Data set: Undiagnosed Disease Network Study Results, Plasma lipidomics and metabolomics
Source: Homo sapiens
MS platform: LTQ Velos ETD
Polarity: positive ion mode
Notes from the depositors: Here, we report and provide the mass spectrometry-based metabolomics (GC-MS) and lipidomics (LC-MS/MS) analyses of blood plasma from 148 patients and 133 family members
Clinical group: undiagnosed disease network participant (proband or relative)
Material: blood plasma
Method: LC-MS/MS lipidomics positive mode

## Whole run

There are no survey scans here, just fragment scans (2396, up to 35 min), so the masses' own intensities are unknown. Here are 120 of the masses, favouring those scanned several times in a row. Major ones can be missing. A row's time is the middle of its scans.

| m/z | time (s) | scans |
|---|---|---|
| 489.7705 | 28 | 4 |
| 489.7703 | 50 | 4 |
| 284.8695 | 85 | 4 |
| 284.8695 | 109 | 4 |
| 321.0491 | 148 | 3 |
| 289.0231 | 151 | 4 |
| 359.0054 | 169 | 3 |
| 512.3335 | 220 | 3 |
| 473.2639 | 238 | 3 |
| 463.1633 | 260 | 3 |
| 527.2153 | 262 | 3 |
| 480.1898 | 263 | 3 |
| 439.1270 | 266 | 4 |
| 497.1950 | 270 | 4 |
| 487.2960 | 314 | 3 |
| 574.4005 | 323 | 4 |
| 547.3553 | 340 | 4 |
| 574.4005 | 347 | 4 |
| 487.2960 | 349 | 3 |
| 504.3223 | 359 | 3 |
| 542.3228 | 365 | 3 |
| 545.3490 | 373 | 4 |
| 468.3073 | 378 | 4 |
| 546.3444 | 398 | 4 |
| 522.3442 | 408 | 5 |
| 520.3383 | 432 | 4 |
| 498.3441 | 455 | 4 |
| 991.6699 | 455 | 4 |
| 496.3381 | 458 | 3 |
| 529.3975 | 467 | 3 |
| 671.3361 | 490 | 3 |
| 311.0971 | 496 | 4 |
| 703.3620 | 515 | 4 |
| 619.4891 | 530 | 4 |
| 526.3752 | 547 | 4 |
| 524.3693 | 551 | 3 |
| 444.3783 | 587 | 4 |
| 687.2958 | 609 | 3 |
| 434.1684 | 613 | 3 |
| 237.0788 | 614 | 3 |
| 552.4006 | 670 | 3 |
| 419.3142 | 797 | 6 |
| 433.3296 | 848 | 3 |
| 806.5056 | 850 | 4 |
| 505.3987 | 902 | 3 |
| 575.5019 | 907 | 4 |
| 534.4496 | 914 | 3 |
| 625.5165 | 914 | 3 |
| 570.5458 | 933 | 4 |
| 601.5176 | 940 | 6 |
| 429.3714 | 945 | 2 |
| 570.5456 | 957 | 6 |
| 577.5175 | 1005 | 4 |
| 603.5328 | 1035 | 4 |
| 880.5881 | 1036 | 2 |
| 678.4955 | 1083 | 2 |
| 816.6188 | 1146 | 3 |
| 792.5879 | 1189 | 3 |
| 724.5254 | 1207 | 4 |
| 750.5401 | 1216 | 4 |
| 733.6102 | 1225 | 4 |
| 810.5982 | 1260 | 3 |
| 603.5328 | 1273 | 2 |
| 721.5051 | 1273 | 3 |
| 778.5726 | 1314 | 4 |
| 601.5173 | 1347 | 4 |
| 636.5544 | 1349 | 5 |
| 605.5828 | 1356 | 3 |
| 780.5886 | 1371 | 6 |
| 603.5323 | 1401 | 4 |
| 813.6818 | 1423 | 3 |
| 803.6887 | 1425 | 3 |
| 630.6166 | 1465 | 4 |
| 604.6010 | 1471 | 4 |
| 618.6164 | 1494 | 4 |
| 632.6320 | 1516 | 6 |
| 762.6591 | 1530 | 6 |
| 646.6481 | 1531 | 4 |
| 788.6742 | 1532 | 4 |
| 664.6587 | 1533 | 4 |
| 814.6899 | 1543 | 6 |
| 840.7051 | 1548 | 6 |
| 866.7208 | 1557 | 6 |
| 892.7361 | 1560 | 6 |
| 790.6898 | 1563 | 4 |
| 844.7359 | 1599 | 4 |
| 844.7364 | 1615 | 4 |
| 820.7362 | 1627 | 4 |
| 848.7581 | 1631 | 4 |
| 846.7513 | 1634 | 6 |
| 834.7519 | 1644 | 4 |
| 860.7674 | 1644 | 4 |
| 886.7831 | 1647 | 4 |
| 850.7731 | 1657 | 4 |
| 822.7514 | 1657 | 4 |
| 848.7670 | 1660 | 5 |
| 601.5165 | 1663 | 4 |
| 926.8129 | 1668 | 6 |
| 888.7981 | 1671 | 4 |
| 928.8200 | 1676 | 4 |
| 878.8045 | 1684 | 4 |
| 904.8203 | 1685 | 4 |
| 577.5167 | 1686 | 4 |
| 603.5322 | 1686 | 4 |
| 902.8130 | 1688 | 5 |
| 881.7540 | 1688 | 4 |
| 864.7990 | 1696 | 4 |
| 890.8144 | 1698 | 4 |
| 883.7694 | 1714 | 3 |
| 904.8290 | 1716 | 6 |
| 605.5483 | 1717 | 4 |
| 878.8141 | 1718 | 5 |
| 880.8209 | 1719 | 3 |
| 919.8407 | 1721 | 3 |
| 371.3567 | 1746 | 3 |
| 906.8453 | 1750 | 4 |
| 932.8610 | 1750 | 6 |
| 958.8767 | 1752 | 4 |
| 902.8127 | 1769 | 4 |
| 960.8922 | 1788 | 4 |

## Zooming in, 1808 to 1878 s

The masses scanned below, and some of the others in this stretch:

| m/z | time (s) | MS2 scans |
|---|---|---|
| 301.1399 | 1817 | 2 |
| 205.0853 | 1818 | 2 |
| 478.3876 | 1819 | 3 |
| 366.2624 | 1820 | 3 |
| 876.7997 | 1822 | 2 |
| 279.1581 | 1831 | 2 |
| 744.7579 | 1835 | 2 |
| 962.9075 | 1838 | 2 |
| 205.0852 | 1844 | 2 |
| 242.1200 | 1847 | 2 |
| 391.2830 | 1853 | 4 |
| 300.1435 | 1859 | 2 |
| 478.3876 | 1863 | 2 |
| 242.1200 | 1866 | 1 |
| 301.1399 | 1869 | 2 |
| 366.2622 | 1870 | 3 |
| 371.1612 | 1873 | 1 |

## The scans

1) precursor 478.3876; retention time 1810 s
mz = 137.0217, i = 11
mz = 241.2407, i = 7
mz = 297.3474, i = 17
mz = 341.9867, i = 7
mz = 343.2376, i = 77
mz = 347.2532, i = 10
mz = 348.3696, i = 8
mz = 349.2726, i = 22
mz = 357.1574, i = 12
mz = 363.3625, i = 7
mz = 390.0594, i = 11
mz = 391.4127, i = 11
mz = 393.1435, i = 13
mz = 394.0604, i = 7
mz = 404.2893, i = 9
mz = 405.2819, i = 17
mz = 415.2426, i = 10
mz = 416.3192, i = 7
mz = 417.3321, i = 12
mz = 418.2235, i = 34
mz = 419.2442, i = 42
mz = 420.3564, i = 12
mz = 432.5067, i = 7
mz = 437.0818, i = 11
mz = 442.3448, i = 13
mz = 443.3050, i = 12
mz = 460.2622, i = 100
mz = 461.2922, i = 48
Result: Tentative composition C29H52NO4+. Much of the strong signal is not assigned to this ion.

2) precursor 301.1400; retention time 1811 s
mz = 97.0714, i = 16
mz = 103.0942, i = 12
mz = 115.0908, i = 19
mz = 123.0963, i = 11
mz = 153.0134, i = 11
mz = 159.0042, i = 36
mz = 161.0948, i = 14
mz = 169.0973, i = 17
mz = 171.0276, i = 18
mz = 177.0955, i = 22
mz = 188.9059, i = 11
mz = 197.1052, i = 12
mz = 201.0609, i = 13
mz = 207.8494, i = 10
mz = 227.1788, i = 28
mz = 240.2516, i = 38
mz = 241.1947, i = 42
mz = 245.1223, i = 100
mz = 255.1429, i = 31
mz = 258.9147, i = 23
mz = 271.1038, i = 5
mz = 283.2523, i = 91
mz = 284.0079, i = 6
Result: Tentative composition C16H22NaO4+. A better scan would help confirm this.

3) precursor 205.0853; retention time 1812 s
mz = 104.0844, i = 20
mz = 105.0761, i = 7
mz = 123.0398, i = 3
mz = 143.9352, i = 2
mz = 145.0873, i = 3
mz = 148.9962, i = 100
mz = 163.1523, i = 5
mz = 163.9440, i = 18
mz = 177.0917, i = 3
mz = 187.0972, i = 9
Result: Tentative composition C12H13O3+. A better scan would help confirm this. Much of the strong signal is not assigned to this ion.

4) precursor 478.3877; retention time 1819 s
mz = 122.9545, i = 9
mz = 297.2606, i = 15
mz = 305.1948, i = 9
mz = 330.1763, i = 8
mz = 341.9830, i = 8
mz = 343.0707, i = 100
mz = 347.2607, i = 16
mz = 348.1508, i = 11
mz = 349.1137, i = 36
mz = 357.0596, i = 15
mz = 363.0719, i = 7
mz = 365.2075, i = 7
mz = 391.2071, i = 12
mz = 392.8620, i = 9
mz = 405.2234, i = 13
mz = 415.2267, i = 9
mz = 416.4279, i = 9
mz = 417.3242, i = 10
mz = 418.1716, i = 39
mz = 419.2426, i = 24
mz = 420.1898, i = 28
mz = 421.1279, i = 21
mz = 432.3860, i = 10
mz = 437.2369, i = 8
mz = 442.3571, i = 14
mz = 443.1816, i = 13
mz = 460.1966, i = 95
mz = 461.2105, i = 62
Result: Tentative composition C29H52NO4+. Much of the strong signal is not assigned to this ion.

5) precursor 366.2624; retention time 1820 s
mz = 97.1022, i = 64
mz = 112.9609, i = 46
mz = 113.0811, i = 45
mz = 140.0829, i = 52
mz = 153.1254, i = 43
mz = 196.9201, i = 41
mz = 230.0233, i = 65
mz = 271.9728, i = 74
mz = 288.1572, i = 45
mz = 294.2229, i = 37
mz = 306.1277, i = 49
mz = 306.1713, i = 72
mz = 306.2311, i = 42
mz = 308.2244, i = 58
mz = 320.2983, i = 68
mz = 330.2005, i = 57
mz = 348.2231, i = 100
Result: Tentative composition C21H36NO4+. A better scan would help confirm this.

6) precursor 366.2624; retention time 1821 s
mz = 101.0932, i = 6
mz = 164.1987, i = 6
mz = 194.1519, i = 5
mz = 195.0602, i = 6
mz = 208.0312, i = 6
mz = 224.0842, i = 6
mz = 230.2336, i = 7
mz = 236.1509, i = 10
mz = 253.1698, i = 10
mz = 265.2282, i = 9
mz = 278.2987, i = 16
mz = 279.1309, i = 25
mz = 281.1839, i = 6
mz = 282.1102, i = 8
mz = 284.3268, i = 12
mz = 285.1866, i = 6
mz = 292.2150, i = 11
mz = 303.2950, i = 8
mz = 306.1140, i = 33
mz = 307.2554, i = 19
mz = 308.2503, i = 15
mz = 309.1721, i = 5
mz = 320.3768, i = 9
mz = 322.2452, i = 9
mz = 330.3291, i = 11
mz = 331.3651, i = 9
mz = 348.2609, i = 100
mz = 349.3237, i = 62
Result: Tentative composition C21H36NO4+. A better scan would help confirm this. Much of the strong signal is not assigned to this ion.

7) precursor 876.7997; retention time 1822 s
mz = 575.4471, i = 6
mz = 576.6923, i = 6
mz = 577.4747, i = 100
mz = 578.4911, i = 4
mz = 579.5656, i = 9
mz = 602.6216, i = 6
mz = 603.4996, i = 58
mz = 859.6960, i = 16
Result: Composition C55H106NO6+; not identified further. A better scan would help confirm this.

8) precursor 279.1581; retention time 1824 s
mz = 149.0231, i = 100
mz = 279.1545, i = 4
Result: C16H23O4+; most likely C16H22O4 as [M+H]+. No structure assigned. Class: Benzene and substituted derivatives.
Peak formulas, by exact mass:
149.0231 C8H5O3+
Possible structures for C16H22O4 [M+H]+ (probability):
27% Dibutyl phthalate, CCCCOC(=O)c1ccccc1C(=O)OCCCC
8% Diisobutyl phthalate, CC(C)COC(=O)c1ccccc1C(=O)OCC(C)C
7% Octyl hydrogen phthalate, CCCCCCCCOC(=O)c1ccccc1C(=O)O
58% other

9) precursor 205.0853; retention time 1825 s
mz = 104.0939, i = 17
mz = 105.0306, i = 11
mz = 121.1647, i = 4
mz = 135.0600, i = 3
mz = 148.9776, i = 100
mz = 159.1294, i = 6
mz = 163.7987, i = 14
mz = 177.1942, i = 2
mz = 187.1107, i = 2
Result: Tentative composition C12H13O3+. A better scan would help confirm this. Much of the strong signal is not assigned to this ion.

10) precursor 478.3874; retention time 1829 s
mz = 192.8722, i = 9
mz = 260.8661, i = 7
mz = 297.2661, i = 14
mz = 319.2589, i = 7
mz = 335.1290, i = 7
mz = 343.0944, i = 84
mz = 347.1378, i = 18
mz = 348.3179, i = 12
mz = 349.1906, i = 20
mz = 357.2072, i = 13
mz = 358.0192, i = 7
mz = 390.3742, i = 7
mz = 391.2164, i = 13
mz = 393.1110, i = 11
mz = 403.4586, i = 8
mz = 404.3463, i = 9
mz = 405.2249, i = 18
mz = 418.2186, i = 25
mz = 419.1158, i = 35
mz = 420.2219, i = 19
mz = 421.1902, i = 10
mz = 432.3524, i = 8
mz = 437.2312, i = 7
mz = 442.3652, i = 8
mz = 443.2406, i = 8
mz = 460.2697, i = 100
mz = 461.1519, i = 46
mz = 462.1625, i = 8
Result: Tentative composition C29H52NO4+. A better scan would help confirm this. Much of the strong signal is not assigned to this ion.

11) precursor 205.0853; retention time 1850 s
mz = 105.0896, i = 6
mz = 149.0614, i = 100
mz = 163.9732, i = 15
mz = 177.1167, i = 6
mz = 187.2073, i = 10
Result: Tentative composition C12H13O3+. A better scan would help confirm this. Much of the strong signal is not assigned to this ion.

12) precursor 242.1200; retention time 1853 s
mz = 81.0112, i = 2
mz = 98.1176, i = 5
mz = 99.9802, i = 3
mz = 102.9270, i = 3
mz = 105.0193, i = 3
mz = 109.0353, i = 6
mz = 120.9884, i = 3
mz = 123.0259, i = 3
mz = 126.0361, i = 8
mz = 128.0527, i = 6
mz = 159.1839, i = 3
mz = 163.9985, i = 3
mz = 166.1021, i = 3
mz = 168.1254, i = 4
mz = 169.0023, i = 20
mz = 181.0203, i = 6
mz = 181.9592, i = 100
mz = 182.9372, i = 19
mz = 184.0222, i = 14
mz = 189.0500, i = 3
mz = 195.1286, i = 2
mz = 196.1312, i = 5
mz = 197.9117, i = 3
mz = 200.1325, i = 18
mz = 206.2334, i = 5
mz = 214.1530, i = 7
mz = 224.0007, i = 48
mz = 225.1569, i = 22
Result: Tentative composition C12H20NO2S+. A better scan would help confirm this. Much of the strong signal is not assigned to this ion.

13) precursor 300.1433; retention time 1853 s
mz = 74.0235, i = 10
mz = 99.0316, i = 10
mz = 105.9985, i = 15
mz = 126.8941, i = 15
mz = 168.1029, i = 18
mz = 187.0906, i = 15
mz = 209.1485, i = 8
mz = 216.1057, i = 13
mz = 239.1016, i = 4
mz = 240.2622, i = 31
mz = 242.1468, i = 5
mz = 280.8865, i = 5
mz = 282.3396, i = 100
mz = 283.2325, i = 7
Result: Precursor loses C5H8O4 to 168.1029. Small ions: 74.0235 C2H4NO2+. Formula: undetermined. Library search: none.

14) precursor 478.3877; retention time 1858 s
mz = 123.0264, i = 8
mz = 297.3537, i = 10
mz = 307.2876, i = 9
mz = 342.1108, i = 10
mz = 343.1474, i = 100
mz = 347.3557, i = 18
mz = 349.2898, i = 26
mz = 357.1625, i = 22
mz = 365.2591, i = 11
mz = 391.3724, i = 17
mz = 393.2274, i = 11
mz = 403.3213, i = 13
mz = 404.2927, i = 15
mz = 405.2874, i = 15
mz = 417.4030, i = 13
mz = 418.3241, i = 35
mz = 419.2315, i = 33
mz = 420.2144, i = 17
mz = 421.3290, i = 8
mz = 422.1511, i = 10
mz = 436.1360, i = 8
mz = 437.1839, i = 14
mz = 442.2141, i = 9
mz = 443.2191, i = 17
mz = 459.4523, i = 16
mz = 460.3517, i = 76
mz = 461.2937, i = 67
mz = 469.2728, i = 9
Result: Tentative composition C29H52NO4+. Much of the strong signal is not assigned to this ion.

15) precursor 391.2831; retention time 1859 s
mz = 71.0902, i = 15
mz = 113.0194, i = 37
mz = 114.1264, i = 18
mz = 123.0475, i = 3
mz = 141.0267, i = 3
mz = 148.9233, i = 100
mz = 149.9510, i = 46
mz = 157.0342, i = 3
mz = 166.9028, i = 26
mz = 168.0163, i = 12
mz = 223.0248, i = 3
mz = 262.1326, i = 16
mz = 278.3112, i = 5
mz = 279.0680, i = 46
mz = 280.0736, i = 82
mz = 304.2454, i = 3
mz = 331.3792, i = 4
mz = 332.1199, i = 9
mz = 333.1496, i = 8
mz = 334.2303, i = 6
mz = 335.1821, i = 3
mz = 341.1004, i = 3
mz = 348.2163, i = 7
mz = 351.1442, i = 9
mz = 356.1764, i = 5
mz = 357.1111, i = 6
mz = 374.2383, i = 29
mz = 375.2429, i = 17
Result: Composition C24H39O4+; not identified further. A better scan would help confirm this. Much of the strong signal is not assigned to this ion.

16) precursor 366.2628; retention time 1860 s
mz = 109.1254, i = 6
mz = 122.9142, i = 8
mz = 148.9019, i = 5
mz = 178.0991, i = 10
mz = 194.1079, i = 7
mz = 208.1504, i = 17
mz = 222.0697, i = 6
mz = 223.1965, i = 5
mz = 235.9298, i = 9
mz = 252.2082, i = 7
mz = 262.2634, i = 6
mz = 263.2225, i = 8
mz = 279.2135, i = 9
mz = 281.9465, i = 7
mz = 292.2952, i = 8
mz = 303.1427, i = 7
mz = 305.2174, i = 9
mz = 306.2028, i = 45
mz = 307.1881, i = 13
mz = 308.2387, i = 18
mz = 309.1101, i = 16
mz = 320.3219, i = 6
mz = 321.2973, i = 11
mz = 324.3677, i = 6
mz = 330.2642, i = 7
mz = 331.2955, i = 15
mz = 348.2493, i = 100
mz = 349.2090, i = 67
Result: Tentative composition C21H36NO4+. Much of the strong signal is not assigned to this ion.

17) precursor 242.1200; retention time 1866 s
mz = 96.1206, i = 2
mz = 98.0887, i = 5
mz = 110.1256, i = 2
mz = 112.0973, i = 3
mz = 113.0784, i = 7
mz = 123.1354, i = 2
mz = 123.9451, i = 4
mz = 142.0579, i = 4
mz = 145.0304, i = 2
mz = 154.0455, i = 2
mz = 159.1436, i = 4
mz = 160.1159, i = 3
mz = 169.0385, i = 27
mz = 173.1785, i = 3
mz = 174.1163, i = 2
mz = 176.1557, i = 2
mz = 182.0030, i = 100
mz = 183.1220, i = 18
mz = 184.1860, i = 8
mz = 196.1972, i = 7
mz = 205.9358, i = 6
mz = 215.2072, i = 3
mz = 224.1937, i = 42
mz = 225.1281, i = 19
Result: Tentative composition C12H20NO2S+. A better scan would help confirm this. Much of the strong signal is not assigned to this ion.

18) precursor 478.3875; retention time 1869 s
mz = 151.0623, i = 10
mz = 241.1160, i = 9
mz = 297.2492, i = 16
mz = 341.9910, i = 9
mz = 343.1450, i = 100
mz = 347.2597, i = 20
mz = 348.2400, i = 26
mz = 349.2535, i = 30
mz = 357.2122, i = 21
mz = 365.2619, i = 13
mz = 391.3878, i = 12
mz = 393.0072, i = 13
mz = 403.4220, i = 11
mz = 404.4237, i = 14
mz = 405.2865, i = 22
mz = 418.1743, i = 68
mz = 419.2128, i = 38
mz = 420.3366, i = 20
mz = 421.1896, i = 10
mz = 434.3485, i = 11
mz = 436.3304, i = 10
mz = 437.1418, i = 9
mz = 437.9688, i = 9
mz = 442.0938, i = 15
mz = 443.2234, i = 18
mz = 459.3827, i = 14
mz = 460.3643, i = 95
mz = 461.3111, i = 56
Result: Tentative composition C29H52NO4+. A better scan would help confirm this. Much of the strong signal is not assigned to this ion.

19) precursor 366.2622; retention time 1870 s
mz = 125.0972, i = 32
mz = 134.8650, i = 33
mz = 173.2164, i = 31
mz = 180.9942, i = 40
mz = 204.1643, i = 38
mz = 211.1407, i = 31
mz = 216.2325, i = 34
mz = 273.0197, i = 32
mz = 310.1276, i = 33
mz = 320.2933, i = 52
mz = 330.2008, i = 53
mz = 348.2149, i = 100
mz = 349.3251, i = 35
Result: Tentative composition C21H36NO4+. A better scan would help confirm this.

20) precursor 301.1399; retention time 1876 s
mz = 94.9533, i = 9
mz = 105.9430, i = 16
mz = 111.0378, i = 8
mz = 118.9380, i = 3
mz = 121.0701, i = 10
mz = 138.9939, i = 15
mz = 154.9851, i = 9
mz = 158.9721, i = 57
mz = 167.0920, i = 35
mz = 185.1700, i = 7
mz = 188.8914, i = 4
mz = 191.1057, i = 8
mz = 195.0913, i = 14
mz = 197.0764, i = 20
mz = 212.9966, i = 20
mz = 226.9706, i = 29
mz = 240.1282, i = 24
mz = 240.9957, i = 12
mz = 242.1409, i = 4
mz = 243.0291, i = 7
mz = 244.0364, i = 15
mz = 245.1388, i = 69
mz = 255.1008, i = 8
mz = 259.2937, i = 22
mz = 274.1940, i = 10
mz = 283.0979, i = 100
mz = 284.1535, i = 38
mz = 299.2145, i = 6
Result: Tentative composition C16H22NaO4+. A better scan would help confirm this.

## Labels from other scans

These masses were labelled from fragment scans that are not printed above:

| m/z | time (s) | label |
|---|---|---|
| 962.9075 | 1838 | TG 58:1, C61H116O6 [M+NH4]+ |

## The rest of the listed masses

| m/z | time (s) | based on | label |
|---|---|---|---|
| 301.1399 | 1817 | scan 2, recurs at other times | tentatively C16H22NaO4+ (perhaps background, or a peak's tail) |
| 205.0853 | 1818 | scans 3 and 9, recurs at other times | tentatively C12H13O3+ (the spectrum may be mixed) (perhaps background, or a peak's tail) |
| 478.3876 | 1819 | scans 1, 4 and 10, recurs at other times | tentatively C29H52NO4+ (the spectrum may be mixed) (perhaps background, or a peak's tail) |
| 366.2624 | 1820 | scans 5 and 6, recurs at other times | tentatively C21H36NO4+ (perhaps background, or a peak's tail) |
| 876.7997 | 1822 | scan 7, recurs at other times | probably C55H106NO6+ (perhaps background, or a peak's tail) |
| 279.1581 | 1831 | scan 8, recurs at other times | probably C16H22O4 [M+H]+ (perhaps background, or a peak's tail) |
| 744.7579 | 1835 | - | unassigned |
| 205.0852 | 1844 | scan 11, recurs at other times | tentatively C12H13O3+ (the spectrum may be mixed) (perhaps background, or a peak's tail) |
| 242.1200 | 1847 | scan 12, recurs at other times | tentatively C12H20NO2S+ (the spectrum may be mixed) (perhaps background, or a peak's tail) |
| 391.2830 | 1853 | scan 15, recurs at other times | probably C24H39O4+ (the spectrum may be mixed) (perhaps background, or a peak's tail) |
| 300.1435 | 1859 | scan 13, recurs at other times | unassigned (perhaps background, or a peak's tail) |
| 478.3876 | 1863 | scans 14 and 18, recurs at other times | tentatively C29H52NO4+ (the spectrum may be mixed) (perhaps background, or a peak's tail) |
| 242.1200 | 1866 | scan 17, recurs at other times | tentatively C12H20NO2S+ (the spectrum may be mixed) (perhaps background, or a peak's tail) |
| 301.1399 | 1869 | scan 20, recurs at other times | tentatively C16H22NaO4+ (perhaps background, or a peak's tail) |
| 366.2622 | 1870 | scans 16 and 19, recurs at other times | tentatively C21H36NO4+ (the spectrum may be mixed) (perhaps background, or a peak's tail) |
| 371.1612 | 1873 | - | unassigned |